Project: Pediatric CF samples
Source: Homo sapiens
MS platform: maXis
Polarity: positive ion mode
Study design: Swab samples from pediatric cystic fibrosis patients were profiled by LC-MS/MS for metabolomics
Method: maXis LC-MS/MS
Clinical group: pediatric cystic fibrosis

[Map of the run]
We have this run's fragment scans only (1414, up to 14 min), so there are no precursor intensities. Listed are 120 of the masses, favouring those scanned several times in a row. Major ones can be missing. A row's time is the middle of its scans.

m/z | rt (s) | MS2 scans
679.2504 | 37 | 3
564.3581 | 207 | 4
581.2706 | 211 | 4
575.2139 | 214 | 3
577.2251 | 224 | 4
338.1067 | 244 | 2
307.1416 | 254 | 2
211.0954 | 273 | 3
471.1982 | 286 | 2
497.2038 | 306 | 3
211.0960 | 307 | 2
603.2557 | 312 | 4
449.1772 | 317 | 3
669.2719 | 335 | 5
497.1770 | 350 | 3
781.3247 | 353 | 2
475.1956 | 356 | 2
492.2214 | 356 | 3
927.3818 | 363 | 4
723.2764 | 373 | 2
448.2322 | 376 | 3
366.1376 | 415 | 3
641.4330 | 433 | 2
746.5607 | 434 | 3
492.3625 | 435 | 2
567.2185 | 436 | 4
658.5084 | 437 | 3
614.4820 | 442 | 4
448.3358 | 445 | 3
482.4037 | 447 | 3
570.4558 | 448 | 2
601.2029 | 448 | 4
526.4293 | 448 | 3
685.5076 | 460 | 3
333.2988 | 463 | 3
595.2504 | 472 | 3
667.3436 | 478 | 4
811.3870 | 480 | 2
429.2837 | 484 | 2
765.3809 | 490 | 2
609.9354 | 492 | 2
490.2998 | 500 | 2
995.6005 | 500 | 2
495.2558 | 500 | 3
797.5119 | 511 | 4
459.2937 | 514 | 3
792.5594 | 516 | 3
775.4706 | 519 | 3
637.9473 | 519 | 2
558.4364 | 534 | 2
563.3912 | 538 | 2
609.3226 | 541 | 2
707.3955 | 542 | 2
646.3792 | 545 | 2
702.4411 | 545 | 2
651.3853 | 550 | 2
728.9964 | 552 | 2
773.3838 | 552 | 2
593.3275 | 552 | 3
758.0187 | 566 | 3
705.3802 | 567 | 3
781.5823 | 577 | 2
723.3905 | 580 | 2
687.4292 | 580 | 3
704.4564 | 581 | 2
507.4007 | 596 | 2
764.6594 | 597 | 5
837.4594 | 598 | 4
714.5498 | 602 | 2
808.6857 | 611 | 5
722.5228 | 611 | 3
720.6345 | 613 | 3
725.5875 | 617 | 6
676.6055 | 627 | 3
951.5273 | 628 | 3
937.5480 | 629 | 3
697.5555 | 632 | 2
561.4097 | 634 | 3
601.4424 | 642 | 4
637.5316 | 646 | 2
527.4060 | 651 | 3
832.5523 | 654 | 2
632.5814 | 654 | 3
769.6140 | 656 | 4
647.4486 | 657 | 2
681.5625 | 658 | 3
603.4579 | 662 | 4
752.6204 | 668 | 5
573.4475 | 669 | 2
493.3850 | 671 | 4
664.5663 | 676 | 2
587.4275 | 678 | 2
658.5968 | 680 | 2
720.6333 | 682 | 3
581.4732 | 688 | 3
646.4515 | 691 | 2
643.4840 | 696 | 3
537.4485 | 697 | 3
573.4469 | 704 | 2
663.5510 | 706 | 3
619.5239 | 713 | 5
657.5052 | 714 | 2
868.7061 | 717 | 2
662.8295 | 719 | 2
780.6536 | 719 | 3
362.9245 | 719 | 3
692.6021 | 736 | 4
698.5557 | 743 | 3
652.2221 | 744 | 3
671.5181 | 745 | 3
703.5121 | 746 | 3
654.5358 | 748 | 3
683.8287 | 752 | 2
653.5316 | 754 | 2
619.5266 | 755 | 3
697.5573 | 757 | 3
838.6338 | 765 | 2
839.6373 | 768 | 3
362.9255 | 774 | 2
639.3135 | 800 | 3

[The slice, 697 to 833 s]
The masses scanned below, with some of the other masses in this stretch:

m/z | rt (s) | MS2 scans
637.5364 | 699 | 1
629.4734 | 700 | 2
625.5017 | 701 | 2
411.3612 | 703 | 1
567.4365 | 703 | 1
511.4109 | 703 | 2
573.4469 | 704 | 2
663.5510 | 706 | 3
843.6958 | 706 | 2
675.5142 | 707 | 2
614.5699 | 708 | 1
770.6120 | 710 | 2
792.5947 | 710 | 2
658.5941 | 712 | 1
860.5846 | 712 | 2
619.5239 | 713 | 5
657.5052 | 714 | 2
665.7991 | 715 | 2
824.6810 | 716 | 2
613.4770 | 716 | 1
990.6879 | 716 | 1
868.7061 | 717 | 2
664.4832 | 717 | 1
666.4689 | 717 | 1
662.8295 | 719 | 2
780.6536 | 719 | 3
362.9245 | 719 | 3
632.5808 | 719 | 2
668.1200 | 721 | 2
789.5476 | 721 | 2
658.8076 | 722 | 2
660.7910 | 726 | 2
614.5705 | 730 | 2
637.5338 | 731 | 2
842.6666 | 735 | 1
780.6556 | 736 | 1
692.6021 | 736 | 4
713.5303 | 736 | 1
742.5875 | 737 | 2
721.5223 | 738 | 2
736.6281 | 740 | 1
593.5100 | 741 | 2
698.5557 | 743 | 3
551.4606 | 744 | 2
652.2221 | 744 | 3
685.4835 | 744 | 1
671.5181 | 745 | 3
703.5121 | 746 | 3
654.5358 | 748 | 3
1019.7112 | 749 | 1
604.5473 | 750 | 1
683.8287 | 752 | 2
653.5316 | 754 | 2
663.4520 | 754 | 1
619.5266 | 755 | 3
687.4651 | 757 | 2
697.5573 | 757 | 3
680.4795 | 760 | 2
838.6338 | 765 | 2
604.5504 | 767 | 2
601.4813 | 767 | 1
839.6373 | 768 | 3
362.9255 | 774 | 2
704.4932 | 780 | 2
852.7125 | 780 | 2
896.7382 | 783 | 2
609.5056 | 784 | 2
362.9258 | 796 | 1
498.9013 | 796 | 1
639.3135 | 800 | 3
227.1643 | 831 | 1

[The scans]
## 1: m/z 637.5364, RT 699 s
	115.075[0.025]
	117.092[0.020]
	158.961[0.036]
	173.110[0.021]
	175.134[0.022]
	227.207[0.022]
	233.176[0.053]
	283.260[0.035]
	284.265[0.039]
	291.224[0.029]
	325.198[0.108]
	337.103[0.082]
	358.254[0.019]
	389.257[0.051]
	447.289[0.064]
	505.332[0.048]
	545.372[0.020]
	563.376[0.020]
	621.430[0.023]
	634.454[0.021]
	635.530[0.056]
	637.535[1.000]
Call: Composition C37H74NaO6+; not identified further. This ion alone may not settle the call.

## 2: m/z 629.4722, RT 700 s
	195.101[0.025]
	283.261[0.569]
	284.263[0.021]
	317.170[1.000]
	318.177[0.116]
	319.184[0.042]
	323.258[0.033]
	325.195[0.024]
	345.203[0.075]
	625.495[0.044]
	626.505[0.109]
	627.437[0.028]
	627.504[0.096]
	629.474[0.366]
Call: Ion formula probably C39H65O6+. This scan alone may not settle the call. Much of the strong signal is not assigned to this ion.

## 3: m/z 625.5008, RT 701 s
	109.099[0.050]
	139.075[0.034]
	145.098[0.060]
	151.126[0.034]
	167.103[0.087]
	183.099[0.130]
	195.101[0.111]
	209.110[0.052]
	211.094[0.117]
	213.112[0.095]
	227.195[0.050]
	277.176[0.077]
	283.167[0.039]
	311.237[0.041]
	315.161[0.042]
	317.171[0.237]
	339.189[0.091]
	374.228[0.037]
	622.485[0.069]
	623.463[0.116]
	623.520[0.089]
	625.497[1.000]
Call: Ion formula probably C35H70NaO7+. This ion alone may not settle the call.
Peak formulas, by exact mass:
- 625.497: C35H70NaO7+ precursor
- 311.237: C22H31O+
- 213.112: C11H17O4+
- 211.094: C9H16NaO4+
- 195.101: C11H15O3+
- 183.099: C8H16NaO3+
- 167.103: C8H16NaO2+
- 139.075: C8H11O2+

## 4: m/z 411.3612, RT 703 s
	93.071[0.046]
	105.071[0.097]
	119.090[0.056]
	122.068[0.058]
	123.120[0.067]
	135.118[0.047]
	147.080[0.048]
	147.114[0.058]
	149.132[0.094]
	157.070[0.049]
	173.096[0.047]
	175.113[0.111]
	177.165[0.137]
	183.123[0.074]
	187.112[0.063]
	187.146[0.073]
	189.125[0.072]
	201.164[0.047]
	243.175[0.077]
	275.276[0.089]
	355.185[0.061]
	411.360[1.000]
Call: Composition C29H47O+; not identified further. This scan alone may not settle the call.

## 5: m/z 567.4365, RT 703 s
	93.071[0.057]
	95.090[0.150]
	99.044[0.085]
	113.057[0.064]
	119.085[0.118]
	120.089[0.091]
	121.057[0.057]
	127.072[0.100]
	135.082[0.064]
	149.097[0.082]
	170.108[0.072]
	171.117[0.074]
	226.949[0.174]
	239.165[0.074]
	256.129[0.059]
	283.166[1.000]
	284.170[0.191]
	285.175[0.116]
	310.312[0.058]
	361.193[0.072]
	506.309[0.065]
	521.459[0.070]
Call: Ion formula probably C37H59O4+. This scan alone may not settle the call. Much of the strong signal is not assigned to this ion.

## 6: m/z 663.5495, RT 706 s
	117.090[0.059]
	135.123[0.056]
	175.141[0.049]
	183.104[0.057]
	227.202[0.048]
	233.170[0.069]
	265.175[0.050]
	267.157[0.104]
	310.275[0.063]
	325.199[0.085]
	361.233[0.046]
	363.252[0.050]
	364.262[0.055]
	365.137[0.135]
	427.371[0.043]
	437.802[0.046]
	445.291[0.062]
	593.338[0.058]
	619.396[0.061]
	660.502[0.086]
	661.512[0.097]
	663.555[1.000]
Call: Ion formula probably C41H75O6+. This scan alone may not settle the call.

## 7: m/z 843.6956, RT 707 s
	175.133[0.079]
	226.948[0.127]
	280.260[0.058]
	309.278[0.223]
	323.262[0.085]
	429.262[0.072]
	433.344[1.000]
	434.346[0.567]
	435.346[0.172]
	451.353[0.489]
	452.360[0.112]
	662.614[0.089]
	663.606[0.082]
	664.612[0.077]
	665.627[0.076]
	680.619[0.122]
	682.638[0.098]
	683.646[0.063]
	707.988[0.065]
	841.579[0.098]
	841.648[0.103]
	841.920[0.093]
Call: Ion formula probably C58H92NaO2+.
Peak formulas, by exact mass:
- 452.360: C29H49NaO2+•
- 451.353: C29H48NaO2+
- 309.278: C20H37O2+

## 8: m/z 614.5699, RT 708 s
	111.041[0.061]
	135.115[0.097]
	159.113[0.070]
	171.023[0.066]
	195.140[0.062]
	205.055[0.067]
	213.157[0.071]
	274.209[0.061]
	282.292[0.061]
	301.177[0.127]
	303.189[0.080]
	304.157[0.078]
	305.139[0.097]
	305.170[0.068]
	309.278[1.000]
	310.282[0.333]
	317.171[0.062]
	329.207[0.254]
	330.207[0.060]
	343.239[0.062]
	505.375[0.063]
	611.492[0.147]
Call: Ion formula probably C37H76NO5+. This scan alone may not settle the call.
Peak formulas, by exact mass:
- 309.278: C20H37O2+

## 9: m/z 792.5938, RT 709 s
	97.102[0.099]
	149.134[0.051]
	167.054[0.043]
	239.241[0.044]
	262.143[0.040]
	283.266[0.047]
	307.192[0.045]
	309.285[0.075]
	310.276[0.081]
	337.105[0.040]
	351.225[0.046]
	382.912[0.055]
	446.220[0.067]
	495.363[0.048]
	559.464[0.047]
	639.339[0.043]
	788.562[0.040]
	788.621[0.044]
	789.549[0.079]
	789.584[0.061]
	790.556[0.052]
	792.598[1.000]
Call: Composition C44H83NNaO9+; not identified further. This ion alone may not settle the call.

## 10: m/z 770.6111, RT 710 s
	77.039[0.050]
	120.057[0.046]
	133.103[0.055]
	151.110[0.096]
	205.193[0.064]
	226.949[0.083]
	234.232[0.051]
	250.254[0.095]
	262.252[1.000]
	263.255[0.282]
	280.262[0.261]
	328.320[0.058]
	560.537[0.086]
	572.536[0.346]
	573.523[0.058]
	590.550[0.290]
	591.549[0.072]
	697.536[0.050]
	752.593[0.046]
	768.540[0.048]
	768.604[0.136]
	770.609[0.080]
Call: Ion C44H84NO9+, likely [M+H]+ of C44H83NO9; structure open. Class: Sphingolipids.
Peak formulas, by exact mass:
- 591.549: C42H71O+
- 590.550: C38H72NO3+
- 573.523: C38H69O3+
- 572.536: C38H70NO2+
- 560.537: C37H70NO2+
- 328.320: C20H42NO2+
- 280.262: C18H34NO+
- 262.252: C18H32N+
- 77.039: C6H5+

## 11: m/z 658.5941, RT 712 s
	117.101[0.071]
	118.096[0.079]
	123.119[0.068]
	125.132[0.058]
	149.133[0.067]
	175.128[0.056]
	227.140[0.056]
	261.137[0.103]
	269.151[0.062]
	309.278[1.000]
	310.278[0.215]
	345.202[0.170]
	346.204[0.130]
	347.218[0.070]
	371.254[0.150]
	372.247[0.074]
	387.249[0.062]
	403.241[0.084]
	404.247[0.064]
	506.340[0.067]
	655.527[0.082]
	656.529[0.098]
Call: Fragments with one fitting formula: 125.132 C9H17+, 117.101 C5H13N2O+.

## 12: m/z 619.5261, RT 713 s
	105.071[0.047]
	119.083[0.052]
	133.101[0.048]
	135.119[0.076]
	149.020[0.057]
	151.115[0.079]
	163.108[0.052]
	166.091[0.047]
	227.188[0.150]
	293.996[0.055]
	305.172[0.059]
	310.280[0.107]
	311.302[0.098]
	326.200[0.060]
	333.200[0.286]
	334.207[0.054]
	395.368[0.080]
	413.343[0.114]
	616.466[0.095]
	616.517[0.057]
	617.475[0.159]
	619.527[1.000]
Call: Ion formula probably C39H71O5+. This scan alone may not settle the call.

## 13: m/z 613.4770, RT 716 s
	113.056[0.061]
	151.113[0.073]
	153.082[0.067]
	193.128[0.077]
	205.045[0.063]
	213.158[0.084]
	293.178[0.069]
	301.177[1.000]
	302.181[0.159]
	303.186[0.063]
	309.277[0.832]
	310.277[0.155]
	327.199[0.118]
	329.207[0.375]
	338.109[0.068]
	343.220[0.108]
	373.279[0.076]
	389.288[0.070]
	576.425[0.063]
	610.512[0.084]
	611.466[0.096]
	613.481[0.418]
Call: Ion formula probably C39H65O5+. This scan alone may not settle the call.

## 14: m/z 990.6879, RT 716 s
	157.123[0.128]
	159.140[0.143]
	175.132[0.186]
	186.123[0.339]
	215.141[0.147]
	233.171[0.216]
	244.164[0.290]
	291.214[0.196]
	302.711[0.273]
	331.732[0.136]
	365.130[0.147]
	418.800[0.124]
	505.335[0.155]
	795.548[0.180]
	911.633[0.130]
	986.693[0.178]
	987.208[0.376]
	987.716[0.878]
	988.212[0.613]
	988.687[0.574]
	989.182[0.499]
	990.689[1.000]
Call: Fragments with one fitting formula: 157.123 C9H17O2+.

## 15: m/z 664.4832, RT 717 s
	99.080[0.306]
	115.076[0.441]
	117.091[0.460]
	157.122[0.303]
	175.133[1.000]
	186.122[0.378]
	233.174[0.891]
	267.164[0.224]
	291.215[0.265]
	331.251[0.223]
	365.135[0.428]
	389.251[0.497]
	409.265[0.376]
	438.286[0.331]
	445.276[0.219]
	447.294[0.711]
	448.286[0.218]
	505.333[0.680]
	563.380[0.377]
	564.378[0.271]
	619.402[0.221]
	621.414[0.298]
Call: Fragments with one fitting formula: 157.122 C9H17O2+, 117.091 C6H13O2+, 99.080 C6H11O+.

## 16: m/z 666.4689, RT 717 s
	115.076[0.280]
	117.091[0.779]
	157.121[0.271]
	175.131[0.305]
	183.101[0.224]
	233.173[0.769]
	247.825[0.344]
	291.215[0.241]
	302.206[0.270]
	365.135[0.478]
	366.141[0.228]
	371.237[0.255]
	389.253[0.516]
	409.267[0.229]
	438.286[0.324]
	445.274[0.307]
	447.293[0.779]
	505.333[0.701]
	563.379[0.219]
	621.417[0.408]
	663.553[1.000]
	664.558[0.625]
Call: Fragments with one fitting formula: 117.091 C6H13O2+, 115.076 C6H11O2+.

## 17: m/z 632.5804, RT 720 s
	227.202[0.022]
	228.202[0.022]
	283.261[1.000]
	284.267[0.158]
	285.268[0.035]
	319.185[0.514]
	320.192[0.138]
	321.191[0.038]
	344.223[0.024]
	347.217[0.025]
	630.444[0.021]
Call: Tentatively CCCCCCCCCCCCCCCC(=O)OCCOCCOCCOCCOCCCCCCCCCCCCC or a related isomer (C37H74O6, [M+NH4]+). Class: Fatty Acyls.
Peak formulas, by exact mass:
- 283.261: C18H35O2+
Candidates for C37H74O6 [M+NH4]+, with the chance of each:
- CCCCCCCCCCCCCCCC(=O)OCCOCCOCCOCCOCCCCCCCCCCCCC 39%
- not listed 61%

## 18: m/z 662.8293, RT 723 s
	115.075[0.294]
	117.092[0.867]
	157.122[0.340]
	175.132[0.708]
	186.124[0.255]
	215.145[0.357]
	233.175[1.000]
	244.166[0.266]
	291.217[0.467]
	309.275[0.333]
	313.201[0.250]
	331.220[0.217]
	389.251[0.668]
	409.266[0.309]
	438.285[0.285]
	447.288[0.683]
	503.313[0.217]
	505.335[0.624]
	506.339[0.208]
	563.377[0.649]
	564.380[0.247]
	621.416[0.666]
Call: Fragments with one fitting formula: 157.122 C9H17O2+, 115.075 C6H11O2+.

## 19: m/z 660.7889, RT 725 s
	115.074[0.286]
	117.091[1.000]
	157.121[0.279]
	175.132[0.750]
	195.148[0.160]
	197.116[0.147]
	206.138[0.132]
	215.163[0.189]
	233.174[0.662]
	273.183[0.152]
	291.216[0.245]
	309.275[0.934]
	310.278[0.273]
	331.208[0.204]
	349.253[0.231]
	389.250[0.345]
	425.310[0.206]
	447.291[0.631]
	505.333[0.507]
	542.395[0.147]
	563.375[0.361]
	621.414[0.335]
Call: Fragments with one fitting formula: 117.091 C6H13O2+.

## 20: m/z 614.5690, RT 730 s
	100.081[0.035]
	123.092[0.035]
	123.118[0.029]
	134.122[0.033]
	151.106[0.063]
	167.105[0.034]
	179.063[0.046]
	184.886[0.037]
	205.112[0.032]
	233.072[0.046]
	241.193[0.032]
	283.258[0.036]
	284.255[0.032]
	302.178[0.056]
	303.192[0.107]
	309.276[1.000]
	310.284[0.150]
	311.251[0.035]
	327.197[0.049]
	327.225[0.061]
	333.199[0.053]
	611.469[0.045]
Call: Ion formula probably C37H76NO5+.

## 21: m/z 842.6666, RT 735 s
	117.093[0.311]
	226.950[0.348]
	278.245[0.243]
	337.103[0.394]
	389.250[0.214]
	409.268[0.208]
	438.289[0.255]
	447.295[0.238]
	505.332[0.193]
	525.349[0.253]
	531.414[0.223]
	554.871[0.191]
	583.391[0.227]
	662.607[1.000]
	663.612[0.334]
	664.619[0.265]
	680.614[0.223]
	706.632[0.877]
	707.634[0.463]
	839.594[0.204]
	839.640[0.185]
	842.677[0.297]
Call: Ion formula probably C48H92NO10+.

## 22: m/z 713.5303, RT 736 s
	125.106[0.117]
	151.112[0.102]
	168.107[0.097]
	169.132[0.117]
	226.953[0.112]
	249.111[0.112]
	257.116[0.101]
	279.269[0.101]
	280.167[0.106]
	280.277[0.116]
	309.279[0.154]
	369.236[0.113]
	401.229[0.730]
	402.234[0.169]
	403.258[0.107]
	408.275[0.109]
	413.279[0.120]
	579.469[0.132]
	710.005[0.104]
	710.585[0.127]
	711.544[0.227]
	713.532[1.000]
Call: Unassigned.

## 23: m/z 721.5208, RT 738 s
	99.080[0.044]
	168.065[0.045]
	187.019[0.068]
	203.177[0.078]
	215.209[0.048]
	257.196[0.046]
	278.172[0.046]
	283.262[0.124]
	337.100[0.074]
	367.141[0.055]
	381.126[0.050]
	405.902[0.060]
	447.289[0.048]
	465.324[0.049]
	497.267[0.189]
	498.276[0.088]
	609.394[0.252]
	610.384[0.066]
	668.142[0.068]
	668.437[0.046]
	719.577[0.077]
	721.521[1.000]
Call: Fragments with one fitting formula: 99.080 C6H11O+.

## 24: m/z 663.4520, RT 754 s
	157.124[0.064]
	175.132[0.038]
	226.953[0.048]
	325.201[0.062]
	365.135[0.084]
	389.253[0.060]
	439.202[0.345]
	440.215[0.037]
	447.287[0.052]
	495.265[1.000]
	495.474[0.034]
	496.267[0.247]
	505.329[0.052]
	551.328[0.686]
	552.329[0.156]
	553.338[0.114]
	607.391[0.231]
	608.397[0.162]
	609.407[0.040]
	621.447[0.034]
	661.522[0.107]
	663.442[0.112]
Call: Level 3: C42H63O4P | [M+H]+ | Tris(2,4-di-tert-butylphenyl)phosphate or isomer | c1(OP(=O)(Oc2ccc(C(C)(C)C)cc2C(C)(C)C)Oc2ccc(C(C)(C)C)cc2C(C)(C)C)ccc(C(C)(C)C)cc1C(C)(C)C. Belongs to Organic acids and derivatives / Organic phosphoric acids and derivatives.
Peak formulas, by exact mass:
- 608.397: C38H57O4P+•
- 607.391: C38H56O4P+ (loss of C4H8)
- 551.328: C34H48O4P+
- 495.265: C30H40O4P+
- 439.202: C26H32O4P+

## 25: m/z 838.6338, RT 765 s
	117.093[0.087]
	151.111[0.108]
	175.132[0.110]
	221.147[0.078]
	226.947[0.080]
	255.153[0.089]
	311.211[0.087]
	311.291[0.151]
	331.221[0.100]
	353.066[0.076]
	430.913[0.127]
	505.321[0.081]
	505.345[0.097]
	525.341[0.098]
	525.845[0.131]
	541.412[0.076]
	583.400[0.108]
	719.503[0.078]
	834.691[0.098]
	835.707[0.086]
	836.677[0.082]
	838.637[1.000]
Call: Ion formula probably C46H89NNaO10+. This ion alone may not settle the call.

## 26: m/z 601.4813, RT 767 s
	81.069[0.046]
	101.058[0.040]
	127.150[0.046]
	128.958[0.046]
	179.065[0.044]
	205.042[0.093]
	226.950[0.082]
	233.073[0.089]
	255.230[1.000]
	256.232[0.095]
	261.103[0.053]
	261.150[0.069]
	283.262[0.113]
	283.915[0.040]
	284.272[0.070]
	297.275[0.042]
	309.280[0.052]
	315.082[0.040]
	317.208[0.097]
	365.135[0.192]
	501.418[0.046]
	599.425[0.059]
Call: Ion formula probably C38H65O5+.
Peak formulas, by exact mass:
- 309.280: C20H37O2+
- 283.262: C18H35O2+
- 255.230: C16H31O2+
- 81.069: C6H9+

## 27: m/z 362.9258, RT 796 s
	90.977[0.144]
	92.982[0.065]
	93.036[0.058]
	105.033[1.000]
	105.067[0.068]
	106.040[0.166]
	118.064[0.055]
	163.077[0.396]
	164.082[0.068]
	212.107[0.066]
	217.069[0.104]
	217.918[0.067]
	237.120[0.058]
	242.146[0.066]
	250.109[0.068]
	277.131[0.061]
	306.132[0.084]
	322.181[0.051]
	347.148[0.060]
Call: Fragments with one fitting formula: 118.064 C8H8N+, 106.040 C5H4N3+.

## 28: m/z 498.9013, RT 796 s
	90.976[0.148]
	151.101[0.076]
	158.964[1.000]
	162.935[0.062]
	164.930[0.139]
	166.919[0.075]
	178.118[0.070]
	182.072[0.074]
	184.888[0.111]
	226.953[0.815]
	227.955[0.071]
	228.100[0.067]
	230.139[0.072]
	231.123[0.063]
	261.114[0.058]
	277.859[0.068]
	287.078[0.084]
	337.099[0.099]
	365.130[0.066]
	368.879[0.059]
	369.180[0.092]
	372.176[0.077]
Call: Likely salt cluster ion. This scan alone may not settle the call.

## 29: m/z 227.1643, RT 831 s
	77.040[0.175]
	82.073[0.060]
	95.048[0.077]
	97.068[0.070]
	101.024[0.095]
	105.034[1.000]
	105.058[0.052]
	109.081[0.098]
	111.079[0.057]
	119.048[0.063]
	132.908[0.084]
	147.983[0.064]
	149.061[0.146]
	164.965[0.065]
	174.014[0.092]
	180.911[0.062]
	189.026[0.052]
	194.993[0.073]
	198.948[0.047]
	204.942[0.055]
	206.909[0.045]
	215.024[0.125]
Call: Ion formula probably C13H23O3+. This scan alone may not settle the call.
Peak formulas, by exact mass:
- 111.079: C7H11O+
- 105.034: C7H5O+
- 95.048: C6H7O+
Candidates for C13H22O3 [M+H]+, with the chance of each:
- 7-ethyl-10-hydroxy-7-undecene-3,6-dione, CCC(=O)CCC(=O)C(=CCC(C)O)CC 4%
- bis(1-ethylcyclobutyl) carbonate, CCC1(OC(=O)OC2(CC)CCC2)CCC1 3%
- 7-ethyl-9-hydroxy-7-undecene-3,6-dione, CCC(=O)CCC(=O)C(=CC(O)CC)CC 3%
- not listed 90%

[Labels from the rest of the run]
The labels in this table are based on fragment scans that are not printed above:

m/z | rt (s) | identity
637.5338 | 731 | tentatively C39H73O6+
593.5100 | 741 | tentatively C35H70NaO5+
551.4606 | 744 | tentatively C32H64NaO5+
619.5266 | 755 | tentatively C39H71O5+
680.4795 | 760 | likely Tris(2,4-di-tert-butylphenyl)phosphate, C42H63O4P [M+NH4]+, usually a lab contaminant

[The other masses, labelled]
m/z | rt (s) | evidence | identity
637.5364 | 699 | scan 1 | probably C37H74NaO6+
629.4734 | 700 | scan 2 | tentatively C39H65O6+ (the spectrum may be mixed)
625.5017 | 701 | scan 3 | tentatively C35H70NaO7+
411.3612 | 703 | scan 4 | probably C29H47O+
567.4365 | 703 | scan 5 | tentatively C37H59O4+ (the spectrum may be mixed)
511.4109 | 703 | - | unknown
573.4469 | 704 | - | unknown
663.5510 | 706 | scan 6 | tentatively C41H75O6+
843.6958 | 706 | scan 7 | tentatively C58H92NaO2+
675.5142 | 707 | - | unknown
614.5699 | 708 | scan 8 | tentatively C37H76NO5+
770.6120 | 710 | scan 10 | probably C44H83NO9 [M+H]+
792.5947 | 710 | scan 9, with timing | probably [M+Na]+ of the molecule that gives 770.6120 (C44H83NO9)
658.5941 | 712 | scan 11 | unknown
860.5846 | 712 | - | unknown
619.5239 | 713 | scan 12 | tentatively C39H71O5+
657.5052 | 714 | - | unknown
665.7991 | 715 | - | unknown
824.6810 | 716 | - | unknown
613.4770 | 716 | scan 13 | tentatively C39H65O5+
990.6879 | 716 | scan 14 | unknown
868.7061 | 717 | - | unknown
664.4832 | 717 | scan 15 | unknown
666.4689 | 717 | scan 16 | unknown
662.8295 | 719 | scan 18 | unknown
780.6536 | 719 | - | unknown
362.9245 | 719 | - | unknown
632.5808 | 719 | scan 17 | tentatively CCCCCCCCCCCCCCCC(=O)OCCOCCOCCOCCOCCCCCCCCCCCCC or an isomer, C37H74O6 [M+NH4]+, usually a lab contaminant
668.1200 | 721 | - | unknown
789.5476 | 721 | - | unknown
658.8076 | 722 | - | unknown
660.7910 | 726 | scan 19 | unknown
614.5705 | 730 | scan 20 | tentatively C37H76NO5+
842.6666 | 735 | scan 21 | tentatively C48H92NO10+
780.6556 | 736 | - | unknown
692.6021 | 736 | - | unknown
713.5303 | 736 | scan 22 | unknown
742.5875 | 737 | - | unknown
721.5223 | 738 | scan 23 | unknown
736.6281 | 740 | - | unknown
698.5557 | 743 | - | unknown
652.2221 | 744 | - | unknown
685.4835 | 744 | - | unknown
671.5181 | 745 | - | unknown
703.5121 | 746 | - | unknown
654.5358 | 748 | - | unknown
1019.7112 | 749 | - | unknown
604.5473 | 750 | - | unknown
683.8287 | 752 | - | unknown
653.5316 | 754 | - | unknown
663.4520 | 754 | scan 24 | tentatively Tris(2,4-di-tert-butylphenyl)phosphate or an isomer, C42H63O4P [M+H]+, usually a lab contaminant
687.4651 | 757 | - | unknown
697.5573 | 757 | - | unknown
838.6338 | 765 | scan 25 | tentatively C46H89NNaO10+
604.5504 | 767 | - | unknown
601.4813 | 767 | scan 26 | tentatively C38H65O5+
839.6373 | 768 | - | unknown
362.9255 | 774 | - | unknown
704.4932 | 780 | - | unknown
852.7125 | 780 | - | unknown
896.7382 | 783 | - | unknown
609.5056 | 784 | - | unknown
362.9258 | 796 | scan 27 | unknown
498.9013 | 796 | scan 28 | probably a salt cluster ion
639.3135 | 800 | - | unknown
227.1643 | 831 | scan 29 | tentatively C13H23O3+

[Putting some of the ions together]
- At 710 s, 2 masses probably come from one molecule, C44H83NO9: 770.6120 [M+H]+ and 792.5947 [M+Na]+.